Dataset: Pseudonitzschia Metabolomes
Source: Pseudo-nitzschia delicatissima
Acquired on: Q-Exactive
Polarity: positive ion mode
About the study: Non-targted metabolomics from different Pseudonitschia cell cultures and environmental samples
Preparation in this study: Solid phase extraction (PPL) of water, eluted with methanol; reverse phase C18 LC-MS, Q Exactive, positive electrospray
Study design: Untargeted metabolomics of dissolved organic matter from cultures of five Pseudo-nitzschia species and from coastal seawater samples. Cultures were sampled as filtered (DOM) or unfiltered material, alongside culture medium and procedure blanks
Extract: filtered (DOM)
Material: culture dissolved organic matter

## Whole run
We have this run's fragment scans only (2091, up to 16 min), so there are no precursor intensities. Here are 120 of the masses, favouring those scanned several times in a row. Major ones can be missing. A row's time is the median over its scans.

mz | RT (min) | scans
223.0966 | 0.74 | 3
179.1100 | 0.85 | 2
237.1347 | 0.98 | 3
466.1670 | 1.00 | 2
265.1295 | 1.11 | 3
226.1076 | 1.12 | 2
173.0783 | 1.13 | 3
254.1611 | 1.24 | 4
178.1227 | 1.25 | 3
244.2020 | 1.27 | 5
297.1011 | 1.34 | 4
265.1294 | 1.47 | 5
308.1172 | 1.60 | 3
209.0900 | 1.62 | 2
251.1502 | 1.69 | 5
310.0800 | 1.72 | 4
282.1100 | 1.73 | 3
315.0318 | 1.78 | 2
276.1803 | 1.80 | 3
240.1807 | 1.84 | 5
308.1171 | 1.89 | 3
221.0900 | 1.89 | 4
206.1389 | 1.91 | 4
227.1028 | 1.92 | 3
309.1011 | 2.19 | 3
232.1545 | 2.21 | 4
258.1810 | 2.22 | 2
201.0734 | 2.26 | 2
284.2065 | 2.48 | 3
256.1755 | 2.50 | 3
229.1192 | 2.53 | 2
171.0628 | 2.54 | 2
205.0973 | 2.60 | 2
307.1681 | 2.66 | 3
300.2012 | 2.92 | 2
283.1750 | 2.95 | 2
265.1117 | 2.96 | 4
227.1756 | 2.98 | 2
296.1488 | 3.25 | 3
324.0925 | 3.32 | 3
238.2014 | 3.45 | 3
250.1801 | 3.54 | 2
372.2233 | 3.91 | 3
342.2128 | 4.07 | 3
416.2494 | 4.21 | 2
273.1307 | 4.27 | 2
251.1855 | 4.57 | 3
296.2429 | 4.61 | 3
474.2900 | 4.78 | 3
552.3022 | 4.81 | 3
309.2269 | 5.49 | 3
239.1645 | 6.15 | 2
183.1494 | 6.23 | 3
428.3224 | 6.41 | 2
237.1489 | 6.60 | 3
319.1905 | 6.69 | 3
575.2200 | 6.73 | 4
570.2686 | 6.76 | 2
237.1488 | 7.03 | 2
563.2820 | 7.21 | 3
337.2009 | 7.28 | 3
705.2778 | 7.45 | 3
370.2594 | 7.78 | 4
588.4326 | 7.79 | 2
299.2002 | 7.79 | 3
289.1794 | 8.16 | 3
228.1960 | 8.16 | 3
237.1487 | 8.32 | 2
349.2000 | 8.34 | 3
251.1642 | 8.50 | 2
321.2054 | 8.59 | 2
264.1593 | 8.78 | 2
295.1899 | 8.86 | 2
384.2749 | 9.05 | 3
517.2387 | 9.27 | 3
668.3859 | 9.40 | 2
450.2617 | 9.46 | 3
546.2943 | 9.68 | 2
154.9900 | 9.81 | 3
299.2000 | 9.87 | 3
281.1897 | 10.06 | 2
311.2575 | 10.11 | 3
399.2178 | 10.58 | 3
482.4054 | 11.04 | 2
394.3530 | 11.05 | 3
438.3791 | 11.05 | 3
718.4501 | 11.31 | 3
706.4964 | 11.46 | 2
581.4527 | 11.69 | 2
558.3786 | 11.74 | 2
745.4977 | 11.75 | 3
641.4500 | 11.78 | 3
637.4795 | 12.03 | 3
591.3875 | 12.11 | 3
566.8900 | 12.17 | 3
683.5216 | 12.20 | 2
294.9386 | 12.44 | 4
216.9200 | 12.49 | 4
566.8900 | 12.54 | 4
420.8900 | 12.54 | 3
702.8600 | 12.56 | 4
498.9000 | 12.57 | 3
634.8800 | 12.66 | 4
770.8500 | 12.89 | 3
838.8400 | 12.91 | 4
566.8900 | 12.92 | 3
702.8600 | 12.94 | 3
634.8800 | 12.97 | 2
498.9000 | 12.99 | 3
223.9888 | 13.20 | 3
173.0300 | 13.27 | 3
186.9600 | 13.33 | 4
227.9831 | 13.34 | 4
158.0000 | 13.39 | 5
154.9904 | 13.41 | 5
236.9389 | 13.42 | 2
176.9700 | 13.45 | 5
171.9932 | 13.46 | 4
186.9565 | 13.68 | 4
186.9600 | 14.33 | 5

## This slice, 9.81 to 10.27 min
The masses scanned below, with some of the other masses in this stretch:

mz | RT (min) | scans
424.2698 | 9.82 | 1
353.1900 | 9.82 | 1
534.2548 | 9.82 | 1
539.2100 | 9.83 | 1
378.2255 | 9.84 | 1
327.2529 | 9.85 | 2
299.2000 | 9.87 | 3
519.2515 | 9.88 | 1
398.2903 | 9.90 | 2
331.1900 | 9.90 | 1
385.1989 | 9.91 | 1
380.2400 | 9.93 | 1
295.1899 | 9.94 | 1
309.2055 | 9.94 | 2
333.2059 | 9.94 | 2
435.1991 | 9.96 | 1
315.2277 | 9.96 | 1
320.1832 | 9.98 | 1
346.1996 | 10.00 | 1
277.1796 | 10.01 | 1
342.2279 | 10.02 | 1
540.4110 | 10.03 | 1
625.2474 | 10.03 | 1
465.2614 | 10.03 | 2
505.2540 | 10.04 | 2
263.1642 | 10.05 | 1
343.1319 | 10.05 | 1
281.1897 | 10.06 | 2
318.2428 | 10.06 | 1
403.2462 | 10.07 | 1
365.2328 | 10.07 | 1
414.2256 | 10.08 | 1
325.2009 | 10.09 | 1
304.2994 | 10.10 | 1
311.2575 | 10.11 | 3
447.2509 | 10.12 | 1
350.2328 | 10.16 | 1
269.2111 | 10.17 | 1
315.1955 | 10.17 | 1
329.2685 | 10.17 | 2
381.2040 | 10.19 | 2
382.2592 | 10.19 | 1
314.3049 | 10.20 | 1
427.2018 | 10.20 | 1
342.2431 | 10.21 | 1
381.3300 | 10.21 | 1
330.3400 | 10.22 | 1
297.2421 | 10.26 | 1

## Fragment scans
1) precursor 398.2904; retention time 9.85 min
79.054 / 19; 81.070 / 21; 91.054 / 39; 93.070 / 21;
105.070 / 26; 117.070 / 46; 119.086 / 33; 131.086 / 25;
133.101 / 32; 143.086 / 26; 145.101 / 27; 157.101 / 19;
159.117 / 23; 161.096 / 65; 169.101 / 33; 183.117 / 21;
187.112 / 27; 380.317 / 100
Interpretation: C22H40NO5+; most likely C22H36O5 as [M+NH4]+. No structure assigned. Confidence 0.78.
Peak formulas, by exact mass: 187.112: C13H15O+ | 183.117: C14H15+ | 169.101: C13H13+ | 161.096: C11H13O+ | 159.117: C12H15+ | 157.101: C12H13+ | 145.101: C11H13+ | 143.086: C11H11+ | 133.101: C10H13+ | 131.086: C10H11+ | 119.086: C9H11+ | 117.070: C9H9+ | 105.070: C8H9+ | 93.070: C7H9+ | 91.054: C7H7+ | 81.070: C6H9+ | 79.054: C6H7+

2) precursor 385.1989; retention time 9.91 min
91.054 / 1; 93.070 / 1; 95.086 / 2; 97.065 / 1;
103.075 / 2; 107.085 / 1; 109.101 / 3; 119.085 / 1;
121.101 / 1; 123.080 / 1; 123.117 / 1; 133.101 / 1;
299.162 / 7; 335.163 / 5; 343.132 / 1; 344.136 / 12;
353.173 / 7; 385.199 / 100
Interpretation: C21H30NaO5+; most likely C21H30O5 as [M+Na]+. No structure assigned. Confidence 0.81.
Candidates for C21H30O5 [M+Na]+, with the chance of each: COC1OC(=O)C=C1CCC1(C)C(C)CCC2(C)C(C(=O)O)=CCCC21: 15% | COC1C=C(CCC2(C)C(C)CCC3(C)C(C(=O)O)=CCCC32)C(=O)O1: 14% | not listed: 71%
Peak formulas, by exact mass: 385.199: C21H30NaO5+ (precursor) | 353.173: C20H26NaO4+ | 299.162: C17H24NaO3+ | 133.101: C10H13+ | 123.117: C9H15+ | 123.080: C8H11O+ | 121.101: C9H13+ | 119.085: C9H11+ | 109.101: C8H13+ | 107.085: C8H11+ | 103.075: C5H11O2+ | 97.065: C6H9O+ | 95.086: C7H11+ | 93.070: C7H9+ | 91.054: C7H7+

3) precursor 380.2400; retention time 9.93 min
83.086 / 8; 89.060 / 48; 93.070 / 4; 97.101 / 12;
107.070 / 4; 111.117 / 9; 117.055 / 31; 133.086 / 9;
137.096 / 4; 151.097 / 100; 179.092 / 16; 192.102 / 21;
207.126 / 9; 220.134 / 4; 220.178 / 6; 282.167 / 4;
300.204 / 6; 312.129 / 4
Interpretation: Small ions: 151.097 C6H15O4+, 133.086 C6H13O3+, 117.055 C5H9O3+, 111.117 C8H15+, 97.101 C7H13+, 89.060 C4H9O2+, 83.086 C6H11+.

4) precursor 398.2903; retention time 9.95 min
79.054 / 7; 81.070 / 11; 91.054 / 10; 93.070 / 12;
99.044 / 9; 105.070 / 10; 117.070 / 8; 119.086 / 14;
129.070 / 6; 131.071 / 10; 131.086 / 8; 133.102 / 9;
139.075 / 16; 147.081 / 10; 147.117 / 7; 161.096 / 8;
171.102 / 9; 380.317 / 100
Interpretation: Best ion formula, uncertain: C22H40NO5+. Some main peaks are unassigned, so the spectrum may be mixed.

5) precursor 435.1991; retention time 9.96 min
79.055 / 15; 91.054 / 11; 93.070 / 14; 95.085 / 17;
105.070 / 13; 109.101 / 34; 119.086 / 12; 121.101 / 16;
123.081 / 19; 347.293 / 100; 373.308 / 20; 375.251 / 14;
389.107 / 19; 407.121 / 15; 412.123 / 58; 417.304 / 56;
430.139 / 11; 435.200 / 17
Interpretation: Best ion formula, uncertain: C21H32NaO8+. A better scan would help confirm this.

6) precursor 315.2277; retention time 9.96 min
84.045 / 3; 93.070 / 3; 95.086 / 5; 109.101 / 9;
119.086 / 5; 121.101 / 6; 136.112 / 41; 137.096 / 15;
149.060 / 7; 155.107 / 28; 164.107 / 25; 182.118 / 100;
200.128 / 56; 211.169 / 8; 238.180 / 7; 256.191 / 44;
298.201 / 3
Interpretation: Ion formula C16H31N2O4+; adduct and structure open. Confidence 1.00.
Peak formulas, by exact mass: 256.191: C14H26NO3+ | 238.180: C14H24NO2+ | 211.169: C13H23O2+ | 200.128: C10H18NO3+ | 182.118: C10H16NO2+ | 164.107: C10H14NO+ | 155.107: C9H15O2+ | 149.060: C9H9O2+ | 137.096: C9H13O+ | 136.112: C9H14N+ | 121.101: C9H13+ | 119.086: C9H11+ | 109.101: C8H13+ | 95.086: C7H11+

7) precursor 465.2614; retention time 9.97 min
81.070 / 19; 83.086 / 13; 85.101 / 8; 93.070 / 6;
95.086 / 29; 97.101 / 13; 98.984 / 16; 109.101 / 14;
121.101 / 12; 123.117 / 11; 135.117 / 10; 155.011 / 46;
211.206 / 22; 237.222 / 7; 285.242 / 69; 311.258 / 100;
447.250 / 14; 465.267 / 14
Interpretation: Tentatively the lipid LPG 16:1 (C22H43O9P, [M+H-H2O]+). Confidence 0.56.
Peak formulas, by exact mass: 465.267: C22H42O8P+ (precursor) | 447.250: C22H40O7P+ | 311.258: C19H35O3+ | 285.242: C17H33O3+ | 237.222: C16H29O+ | 211.206: C14H27O+ | 155.011: C3H8O5P+ | 135.117: C10H15+ | 123.117: C9H15+ | 121.101: C9H13+ | 109.101: C8H13+ | 98.984: H4O4P+ | 97.101: C7H13+ | 95.086: C7H11+ | 93.070: C7H9+ | 85.101: C6H13+ | 83.086: C6H11+ | 81.070: C6H9+

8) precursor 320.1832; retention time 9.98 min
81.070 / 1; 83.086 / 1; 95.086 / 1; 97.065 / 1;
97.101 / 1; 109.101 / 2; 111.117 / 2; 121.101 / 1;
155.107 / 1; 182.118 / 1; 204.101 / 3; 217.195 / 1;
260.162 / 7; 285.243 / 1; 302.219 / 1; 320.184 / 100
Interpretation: Best ion formula, uncertain: C16H27NNaO4+. Confidence 0.89.
Peak formulas, by exact mass: 320.184: C16H27NNaO4+ (precursor) | 260.162: C14H23NNaO2+ | 182.118: C10H16NO2+ | 155.107: C9H15O2+ | 121.101: C9H13+ | 111.117: C8H15+ | 109.101: C8H13+ | 97.101: C7H13+ | 97.065: C6H9O+ | 95.086: C7H11+ | 83.086: C6H11+ | 81.070: C6H9+

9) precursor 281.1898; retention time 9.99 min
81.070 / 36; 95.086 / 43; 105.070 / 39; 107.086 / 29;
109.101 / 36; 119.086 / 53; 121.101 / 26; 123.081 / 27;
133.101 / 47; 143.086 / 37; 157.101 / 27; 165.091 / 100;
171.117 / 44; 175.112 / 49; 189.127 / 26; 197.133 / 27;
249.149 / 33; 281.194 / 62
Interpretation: Small ions: 171.117 C13H15+, 157.101 C12H13+, 143.086 C11H11+, 133.101 C10H13+, 123.081 C8H11O+, 121.101 C9H13+, 119.086 C9H11+, 109.101 C8H13+, 107.086 C8H11+, 105.070 C8H9+, 95.086 C7H11+, 81.070 C6H9+.

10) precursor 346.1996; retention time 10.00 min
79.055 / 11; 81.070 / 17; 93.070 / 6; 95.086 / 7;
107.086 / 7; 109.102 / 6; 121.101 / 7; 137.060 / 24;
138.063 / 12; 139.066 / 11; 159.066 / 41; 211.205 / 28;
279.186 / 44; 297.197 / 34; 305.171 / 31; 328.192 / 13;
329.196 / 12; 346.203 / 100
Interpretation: Small ions: 121.101 C9H13+, 109.102 C8H13+, 107.086 C8H11+, 95.086 C7H11+, 93.070 C7H9+, 81.070 C6H9+, 79.055 C6H7+.

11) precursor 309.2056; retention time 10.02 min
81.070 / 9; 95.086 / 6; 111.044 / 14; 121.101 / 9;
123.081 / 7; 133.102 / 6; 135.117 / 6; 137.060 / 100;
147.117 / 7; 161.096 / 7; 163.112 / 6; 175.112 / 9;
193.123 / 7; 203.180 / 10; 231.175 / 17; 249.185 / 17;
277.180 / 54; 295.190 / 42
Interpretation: C18H29O4+; most likely C18H28O4 as [M+H]+. No structure assigned. Confidence 0.80.
Peak formulas, by exact mass: 295.190: C17H27O4+ | 277.180: C17H25O3+ | 249.185: C16H25O2+ | 231.175: C16H23O+ | 203.180: C15H23+ | 193.123: C12H17O2+ | 175.112: C12H15O+ | 163.112: C11H15O+ | 161.096: C11H13O+ | 147.117: C11H15+ | 137.060: C8H9O2+ | 135.117: C10H15+ | 133.102: C10H13+ | 123.081: C8H11O+ | 121.101: C9H13+ | 111.044: C6H7O2+ | 95.086: C7H11+ | 81.070: C6H9+

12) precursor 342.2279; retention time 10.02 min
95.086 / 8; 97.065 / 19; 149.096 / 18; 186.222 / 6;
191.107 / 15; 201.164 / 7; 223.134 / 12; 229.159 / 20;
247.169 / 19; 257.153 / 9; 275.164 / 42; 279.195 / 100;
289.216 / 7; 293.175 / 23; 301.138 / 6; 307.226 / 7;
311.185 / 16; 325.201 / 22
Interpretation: C18H32NO5+; most likely C18H28O5 as [M+NH4]+. No structure assigned. Confidence 0.98.
Peak formulas, by exact mass: 325.201: C18H29O5+ | 311.185: C17H27O5+ | 293.175: C17H25O4+ | 279.195: C17H27O3+ | 275.164: C17H23O3+ | 257.153: C17H21O2+ | 247.169: C16H23O2+ | 229.159: C16H21O+ | 223.134: C13H19O3+ | 201.164: C15H21+ | 186.222: C12H28N+ | 149.096: C10H13O+ | 97.065: C6H9O+ | 95.086: C7H11+

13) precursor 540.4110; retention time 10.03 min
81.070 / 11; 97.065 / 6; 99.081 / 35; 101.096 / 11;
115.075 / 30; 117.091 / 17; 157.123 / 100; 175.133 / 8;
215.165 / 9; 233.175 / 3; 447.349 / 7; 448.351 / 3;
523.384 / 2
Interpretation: C27H58NO9+; most likely C27H54O9 as [M+NH4]+. No structure assigned. Confidence 0.97.
Candidates for C27H54O9 [M+NH4]+, with the chance of each: C=CCOCC(C)OCC(C)OCC(C)OCC(C)OCC(C)OCC(C)OCC(C)OCC(C)O (in silico): 20% | not listed: 80%
Peak formulas, by exact mass: 215.165: C12H23O3+ | 175.133: C9H19O3+ | 157.123: C9H17O2+ | 117.091: C6H13O2+ | 115.075: C6H11O2+ | 101.096: C6H13O+ | 99.081: C6H11O+ | 97.065: C6H9O+ | 81.070: C6H9+

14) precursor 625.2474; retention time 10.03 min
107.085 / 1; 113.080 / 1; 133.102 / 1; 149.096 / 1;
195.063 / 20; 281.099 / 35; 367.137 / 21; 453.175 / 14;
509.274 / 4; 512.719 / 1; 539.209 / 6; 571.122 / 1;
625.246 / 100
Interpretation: Tentatively CC1CC(=O)OC(C)CC(=O)OC(C)CC(=O)OC(C)CC(=O)OC(C)CC(=O)OC(C)CC(=O)OC(C)CC(=O)O1 (C28H42O14, [M+Na]+). Confidence 0.58.
Candidates for C28H42O14 [M+Na]+, with the chance of each: CC1CC(=O)OC(C)CC(=O)OC(C)CC(=O)OC(C)CC(=O)OC(C)CC(=O)OC(C)CC(=O)OC(C)CC(=O)O1: 58% | CCC1OC(=O)C(CC)OC(=O)C(CC)OC(=O)C(CC)OC(=O)C(CC)OC(=O)C(CC)OC(=O)C(CC)OC1=O: 6% | not listed: 36%
Peak formulas, by exact mass: 625.246: C28H42NaO14+ (precursor) | 539.209: C24H36NaO12+ | 367.137: C16H24NaO8+ | 281.099: C12H18NaO6+ | 195.063: C8H12NaO4+ | 149.096: C10H13O+

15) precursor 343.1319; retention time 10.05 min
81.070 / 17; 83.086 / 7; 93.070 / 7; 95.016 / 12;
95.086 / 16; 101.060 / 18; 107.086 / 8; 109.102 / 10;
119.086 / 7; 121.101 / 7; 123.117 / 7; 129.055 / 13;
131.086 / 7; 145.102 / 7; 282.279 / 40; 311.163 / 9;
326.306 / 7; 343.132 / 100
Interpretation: Small ions: 145.102 C11H13+, 131.086 C10H11+, 129.055 C6H9O3+, 123.117 C9H15+, 121.101 C9H13+, 119.086 C9H11+, 109.102 C8H13+, 107.086 C8H11+, 101.060 C5H9O2+, 95.086 C7H11+, 93.070 C7H9+, 83.086 C6H11+, 81.070 C6H9+.

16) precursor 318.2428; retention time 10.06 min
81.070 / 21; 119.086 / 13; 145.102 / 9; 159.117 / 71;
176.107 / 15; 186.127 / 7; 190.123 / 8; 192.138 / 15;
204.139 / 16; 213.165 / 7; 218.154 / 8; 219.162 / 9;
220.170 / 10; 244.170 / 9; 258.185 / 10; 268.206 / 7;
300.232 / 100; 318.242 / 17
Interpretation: C20H32NO2+; most likely C20H31NO2 as [M+H]+. No structure assigned. Confidence 0.97.
Peak formulas, by exact mass: 318.242: C20H32NO2+ (precursor) | 300.232: C20H30NO+ | 268.206: C19H26N+ | 258.185: C17H24NO+ | 244.170: C16H22NO+ | 220.170: C14H22NO+ | 218.154: C14H20NO+ | 213.165: C16H21+ | 204.139: C13H18NO+ | 192.138: C12H18NO+ | 190.123: C12H16NO+ | 186.127: C13H16N+ | 176.107: C11H14NO+ | 159.117: C12H15+ | 145.102: C11H13+ | 119.086: C9H11+ | 81.070: C6H9+

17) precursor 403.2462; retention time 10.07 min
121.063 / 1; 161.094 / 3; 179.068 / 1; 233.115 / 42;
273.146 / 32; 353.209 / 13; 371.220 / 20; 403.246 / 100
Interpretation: C22H36NaO5+; most likely C22H36O5 as [M+Na]+. No structure assigned. Confidence 0.93.
Peak formulas, by exact mass: 403.246: C22H36NaO5+ (precursor) | 371.220: C21H32NaO4+ | 273.146: C15H22NaO3+ | 233.115: C12H18NaO3+ | 161.094: C9H14NaO+

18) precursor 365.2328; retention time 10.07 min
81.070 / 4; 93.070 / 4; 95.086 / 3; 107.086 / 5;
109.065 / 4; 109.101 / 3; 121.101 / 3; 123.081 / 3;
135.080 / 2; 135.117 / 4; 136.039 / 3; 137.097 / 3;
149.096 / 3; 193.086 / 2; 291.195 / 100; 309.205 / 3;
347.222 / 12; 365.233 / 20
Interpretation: Ion formula C21H33O5+; adduct and structure open. Confidence 0.97.
Peak formulas, by exact mass: 365.233: C21H33O5+ (precursor) | 347.222: C21H31O4+ | 291.195: C18H27O3+ | 107.086: C8H11+ | 93.070: C7H9+

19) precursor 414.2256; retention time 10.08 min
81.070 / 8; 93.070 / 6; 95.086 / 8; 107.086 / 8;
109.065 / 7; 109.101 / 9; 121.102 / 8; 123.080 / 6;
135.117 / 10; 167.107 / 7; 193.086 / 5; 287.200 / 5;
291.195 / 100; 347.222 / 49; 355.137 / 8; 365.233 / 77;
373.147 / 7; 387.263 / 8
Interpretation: Small ions: 167.107 C10H15O2+, 135.117 C10H15+, 123.080 C8H11O+, 121.102 C9H13+, 109.101 C8H13+, 109.065 C7H9O+, 107.086 C8H11+, 95.086 C7H11+, 93.070 C7H9+, 81.070 C6H9+. Formula candidates: C17H37NO8P+, score 0.41.

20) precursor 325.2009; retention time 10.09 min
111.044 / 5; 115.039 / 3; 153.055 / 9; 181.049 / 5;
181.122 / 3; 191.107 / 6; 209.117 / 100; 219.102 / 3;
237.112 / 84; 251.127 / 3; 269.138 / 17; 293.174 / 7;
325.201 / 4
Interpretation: Comes out with scan 12, and together they fit one molecule, C18H28O5, as [M+NH4]+ there and [M+H]+ here. That would make the ion C18H29O5+.
Peak formulas, by exact mass: 325.201: C18H29O5+ (precursor) | 293.174: C17H25O4+ | 269.138: C14H21O5+ | 237.112: C13H17O4+ | 209.117: C12H17O3+ | 191.107: C12H15O2+ | 181.049: C9H9O4+ | 153.055: C8H9O3+ | 111.044: C6H7O2+

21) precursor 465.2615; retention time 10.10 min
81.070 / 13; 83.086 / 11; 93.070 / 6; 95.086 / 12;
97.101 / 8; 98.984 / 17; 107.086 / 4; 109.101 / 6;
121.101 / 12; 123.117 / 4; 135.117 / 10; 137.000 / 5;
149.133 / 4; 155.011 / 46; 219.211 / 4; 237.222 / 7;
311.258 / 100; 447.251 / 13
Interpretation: Best ion formula, uncertain: C22H42O8P+. Confidence 0.81.
Peak formulas, by exact mass: 447.251: C22H40O7P+ | 311.258: C19H35O3+ | 237.222: C16H29O+ | 219.211: C16H27+ | 155.011: C3H8O5P+ | 137.000: C3H6O4P+ | 135.117: C10H15+ | 123.117: C9H15+ | 121.101: C9H13+ | 109.101: C8H13+ | 107.086: C8H11+ | 98.984: H4O4P+ | 97.101: C7H13+ | 95.086: C7H11+ | 93.070: C7H9+ | 83.086: C6H11+ | 81.070: C6H9+

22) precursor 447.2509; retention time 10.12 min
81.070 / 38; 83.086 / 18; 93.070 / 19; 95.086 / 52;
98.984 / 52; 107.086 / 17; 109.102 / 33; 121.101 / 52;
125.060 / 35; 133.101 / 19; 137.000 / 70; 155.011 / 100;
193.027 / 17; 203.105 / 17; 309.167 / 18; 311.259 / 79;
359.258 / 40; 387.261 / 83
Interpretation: Best ion formula, uncertain: C22H40O7P+. A better scan would help confirm this. Confidence 0.74.
Peak formulas, by exact mass: 311.259: C19H35O3+ | 193.027: C6H10O5P+ | 155.011: C3H8O5P+ | 137.000: C3H6O4P+ | 133.101: C10H13+ | 125.060: C7H9O2+ | 121.101: C9H13+ | 109.102: C8H13+ | 107.086: C8H11+ | 98.984: H4O4P+ | 95.086: C7H11+ | 93.070: C7H9+ | 83.086: C6H11+ | 81.070: C6H9+

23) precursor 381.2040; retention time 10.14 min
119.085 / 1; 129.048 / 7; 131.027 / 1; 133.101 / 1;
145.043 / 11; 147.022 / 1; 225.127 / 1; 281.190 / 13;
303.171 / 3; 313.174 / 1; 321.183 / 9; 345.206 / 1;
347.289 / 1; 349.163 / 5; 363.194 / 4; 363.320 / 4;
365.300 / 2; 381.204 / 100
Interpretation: Ion formula C22H30NaO4+; adduct and structure open. A better scan would help confirm this.

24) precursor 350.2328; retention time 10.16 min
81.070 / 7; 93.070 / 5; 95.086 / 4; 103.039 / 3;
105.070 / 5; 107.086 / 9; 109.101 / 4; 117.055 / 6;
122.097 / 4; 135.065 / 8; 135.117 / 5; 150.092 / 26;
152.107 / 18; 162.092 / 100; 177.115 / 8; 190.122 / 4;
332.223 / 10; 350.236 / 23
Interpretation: Ion formula C20H32NO4+; adduct and structure open. Confidence 0.99.
Peak formulas, by exact mass: 350.236: C20H32NO4+ (precursor) | 332.223: C20H30NO3+ | 162.092: C10H12NO+ | 152.107: C9H14NO+ | 150.092: C9H12NO+ | 135.117: C10H15+ | 135.065: C5H11O4+ | 122.097: C8H12N+ | 117.055: C5H9O3+ | 109.101: C8H13+ | 107.086: C8H11+ | 105.070: C8H9+ | 93.070: C7H9+ | 81.070: C6H9+

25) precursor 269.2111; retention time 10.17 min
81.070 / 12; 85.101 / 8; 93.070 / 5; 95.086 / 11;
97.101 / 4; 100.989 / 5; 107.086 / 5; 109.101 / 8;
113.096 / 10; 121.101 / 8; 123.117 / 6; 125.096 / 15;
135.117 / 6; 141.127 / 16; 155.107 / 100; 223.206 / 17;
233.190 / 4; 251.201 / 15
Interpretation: Ion formula C16H29O3+; adduct and structure open. Confidence 0.99.
Peak formulas, by exact mass: 251.201: C16H27O2+ | 233.190: C16H25O+ | 223.206: C15H27O+ | 155.107: C9H15O2+ | 141.127: C9H17O+ | 135.117: C10H15+ | 125.096: C8H13O+ | 123.117: C9H15+ | 121.101: C9H13+ | 113.096: C7H13O+ | 109.101: C8H13+ | 107.086: C8H11+ | 97.101: C7H13+ | 95.086: C7H11+ | 93.070: C7H9+ | 85.101: C6H13+ | 81.070: C6H9+

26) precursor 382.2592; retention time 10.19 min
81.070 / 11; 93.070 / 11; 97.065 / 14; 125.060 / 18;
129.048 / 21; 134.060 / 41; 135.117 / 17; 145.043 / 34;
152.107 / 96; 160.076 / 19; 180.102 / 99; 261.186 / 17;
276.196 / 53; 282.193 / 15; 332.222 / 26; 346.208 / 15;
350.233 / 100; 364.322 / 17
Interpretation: Best ion formula, uncertain: C21H36NO5+. Confidence 0.84.
Peak formulas, by exact mass: 350.233: C20H32NO4+ | 332.222: C20H30NO3+ | 276.196: C17H26NO2+ | 261.186: C17H25O2+ | 180.102: C10H14NO2+ | 160.076: C10H10NO+ | 152.107: C9H14NO+ | 135.117: C10H15+ | 125.060: C7H9O2+ | 97.065: C6H9O+ | 93.070: C7H9+ | 81.070: C6H9+

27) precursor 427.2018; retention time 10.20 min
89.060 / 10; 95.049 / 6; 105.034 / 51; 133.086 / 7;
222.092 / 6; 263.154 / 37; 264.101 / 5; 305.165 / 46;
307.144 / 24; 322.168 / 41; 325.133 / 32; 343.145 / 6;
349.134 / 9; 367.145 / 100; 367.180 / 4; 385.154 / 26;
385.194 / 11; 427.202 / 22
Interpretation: C27H27N2O3+; most likely C27H26N2O3 as [M+H]+. No structure assigned. Confidence 0.92.
Peak formulas, by exact mass: 427.202: C27H27N2O3+ (precursor) | 385.154: C24H21N2O3+ | 367.180: C25H23N2O+ | 367.145: C24H19N2O2+ | 349.134: C24H17N2O+ | 343.145: C22H19N2O2+ | 325.133: C22H17N2O+ | 322.168: C20H22N2O2+• | 307.144: C19H19N2O2+ | 305.165: C20H21N2O+ | 263.154: C18H19N2+ | 222.092: C15H12NO+ | 105.034: C7H5O+ | 95.049: C6H7O+

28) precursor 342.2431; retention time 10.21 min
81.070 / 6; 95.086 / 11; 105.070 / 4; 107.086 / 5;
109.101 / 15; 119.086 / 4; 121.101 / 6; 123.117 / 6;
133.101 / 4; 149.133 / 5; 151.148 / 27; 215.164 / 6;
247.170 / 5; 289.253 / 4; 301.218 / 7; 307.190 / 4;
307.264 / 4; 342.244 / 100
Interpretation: Best ion formula, uncertain: C22H32NO2+. Confidence 0.60.
Peak formulas, by exact mass: 342.244: C22H32NO2+ (precursor) | 301.218: C20H29O2+ | 247.170: C16H23O2+ | 151.148: C11H19+ | 149.133: C11H17+ | 133.101: C10H13+ | 123.117: C9H15+ | 121.101: C9H13+ | 119.086: C9H11+ | 109.101: C8H13+ | 107.086: C8H11+ | 105.070: C8H9+ | 95.086: C7H11+ | 81.070: C6H9+

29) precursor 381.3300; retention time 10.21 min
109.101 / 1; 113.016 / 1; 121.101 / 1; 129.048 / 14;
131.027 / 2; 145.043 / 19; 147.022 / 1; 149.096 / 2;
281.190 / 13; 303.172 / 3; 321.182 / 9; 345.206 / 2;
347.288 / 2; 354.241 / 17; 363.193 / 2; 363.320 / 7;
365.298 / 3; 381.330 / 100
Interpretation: Neutral losses: H2O to 363.320. Small ions: 149.096 C10H13O+, 121.101 C9H13+, 109.101 C8H13+.

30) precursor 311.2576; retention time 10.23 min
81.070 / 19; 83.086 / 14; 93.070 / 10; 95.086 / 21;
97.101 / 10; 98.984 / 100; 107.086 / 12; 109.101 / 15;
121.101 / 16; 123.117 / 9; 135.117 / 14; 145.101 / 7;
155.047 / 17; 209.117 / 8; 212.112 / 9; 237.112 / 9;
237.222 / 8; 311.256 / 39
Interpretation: Best ion formula, uncertain: C19H35O3+. A better scan would help confirm this. Confidence 0.84.
Peak formulas, by exact mass: 311.256: C19H35O3+ (precursor) | 237.222: C16H29O+ | 145.101: C11H13+ | 135.117: C10H15+ | 123.117: C9H15+ | 121.101: C9H13+ | 109.101: C8H13+ | 107.086: C8H11+ | 97.101: C7H13+ | 95.086: C7H11+ | 93.070: C7H9+ | 83.086: C6H11+ | 81.070: C6H9+

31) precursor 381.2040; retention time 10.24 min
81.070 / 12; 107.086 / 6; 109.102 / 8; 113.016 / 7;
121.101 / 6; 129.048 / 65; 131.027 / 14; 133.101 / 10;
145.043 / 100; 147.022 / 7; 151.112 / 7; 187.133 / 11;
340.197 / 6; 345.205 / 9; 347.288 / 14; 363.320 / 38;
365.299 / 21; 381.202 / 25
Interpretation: Ion formula C22H30NaO4+; adduct and structure open. A better scan would help confirm this.

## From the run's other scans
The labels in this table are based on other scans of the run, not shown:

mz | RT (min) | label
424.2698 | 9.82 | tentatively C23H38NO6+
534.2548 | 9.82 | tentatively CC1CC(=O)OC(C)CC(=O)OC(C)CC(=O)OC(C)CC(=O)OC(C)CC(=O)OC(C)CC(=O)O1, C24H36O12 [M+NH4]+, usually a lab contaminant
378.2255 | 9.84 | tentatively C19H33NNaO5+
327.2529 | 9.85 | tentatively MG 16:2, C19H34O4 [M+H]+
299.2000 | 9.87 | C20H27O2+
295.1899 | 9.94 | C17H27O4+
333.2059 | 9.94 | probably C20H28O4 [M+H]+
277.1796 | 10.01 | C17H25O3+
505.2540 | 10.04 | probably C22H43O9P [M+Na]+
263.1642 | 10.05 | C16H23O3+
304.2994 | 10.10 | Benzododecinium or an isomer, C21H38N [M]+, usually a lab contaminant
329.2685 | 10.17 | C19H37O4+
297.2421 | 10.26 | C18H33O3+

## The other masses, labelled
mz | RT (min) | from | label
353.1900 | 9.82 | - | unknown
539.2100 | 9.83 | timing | probably [M+Na]+ of the molecule that gives 534.2548 (C24H36O12), usually a lab contaminant
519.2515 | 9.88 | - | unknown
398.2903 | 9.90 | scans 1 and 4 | probably C22H36O5 [M+NH4]+
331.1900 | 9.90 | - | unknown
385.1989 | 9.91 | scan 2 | probably C21H30O5 [M+Na]+
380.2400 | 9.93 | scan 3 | unknown
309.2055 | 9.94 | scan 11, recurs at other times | probably C18H28O4 [M+H]+ (perhaps background, or a peak's tail)
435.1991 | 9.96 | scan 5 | tentatively C21H32NaO8+
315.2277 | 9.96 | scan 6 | C16H31N2O4+
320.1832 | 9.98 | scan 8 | tentatively C16H27NNaO4+
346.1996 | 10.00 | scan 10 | unknown
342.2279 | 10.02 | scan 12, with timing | probably [M+NH4]+ of the molecule that gives 325.2009 (C18H28O5)
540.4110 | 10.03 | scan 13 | probably C27H54O9 [M+NH4]+
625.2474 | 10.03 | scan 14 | tentatively CC1CC(=O)OC(C)CC(=O)OC(C)CC(=O)OC(C)CC(=O)OC(C)CC(=O)OC(C)CC(=O)OC(C)CC(=O)O1, C28H42O14 [M+Na]+, usually a lab contaminant
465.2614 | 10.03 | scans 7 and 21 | tentatively LPG 16:1, C22H43O9P [M+H-H2O]+
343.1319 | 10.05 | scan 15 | unknown
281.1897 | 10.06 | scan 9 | unknown
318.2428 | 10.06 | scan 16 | probably C20H31NO2 [M+H]+
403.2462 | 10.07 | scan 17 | probably C22H36O5 [M+Na]+
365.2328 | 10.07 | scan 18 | C21H33O5+
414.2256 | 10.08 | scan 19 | unknown
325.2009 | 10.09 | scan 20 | probably C18H28O5 [M+H]+
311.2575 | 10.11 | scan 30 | tentatively C19H35O3+
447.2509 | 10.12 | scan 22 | tentatively C22H40O7P+
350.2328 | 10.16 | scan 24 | C20H32NO4+
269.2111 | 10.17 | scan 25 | C16H29O3+
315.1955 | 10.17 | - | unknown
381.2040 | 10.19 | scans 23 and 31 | probably C22H30NaO4+
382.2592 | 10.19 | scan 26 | tentatively C21H36NO5+
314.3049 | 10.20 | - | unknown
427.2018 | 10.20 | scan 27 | probably C27H26N2O3 [M+H]+
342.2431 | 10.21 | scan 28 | tentatively C22H32NO2+
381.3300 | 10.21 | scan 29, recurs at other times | unknown (perhaps background, or a peak's tail)
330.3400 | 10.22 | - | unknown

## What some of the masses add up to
- At 9.82 min, 2 masses probably come from one molecule, tentatively CC1CC(=O)OC(C)CC(=O)OC(C)CC(=O)OC(C)CC(=O)OC(C)CC(=O)OC(C)CC(=O)O1 (C24H36O12), usually a lab contaminant: 534.2548 [M+NH4]+ and 539.2100 [M+Na]+.
- At 10.09 min, 2 masses probably come from one molecule, C18H28O5: 325.2009 [M+H]+ and 342.2279 [M+NH4]+.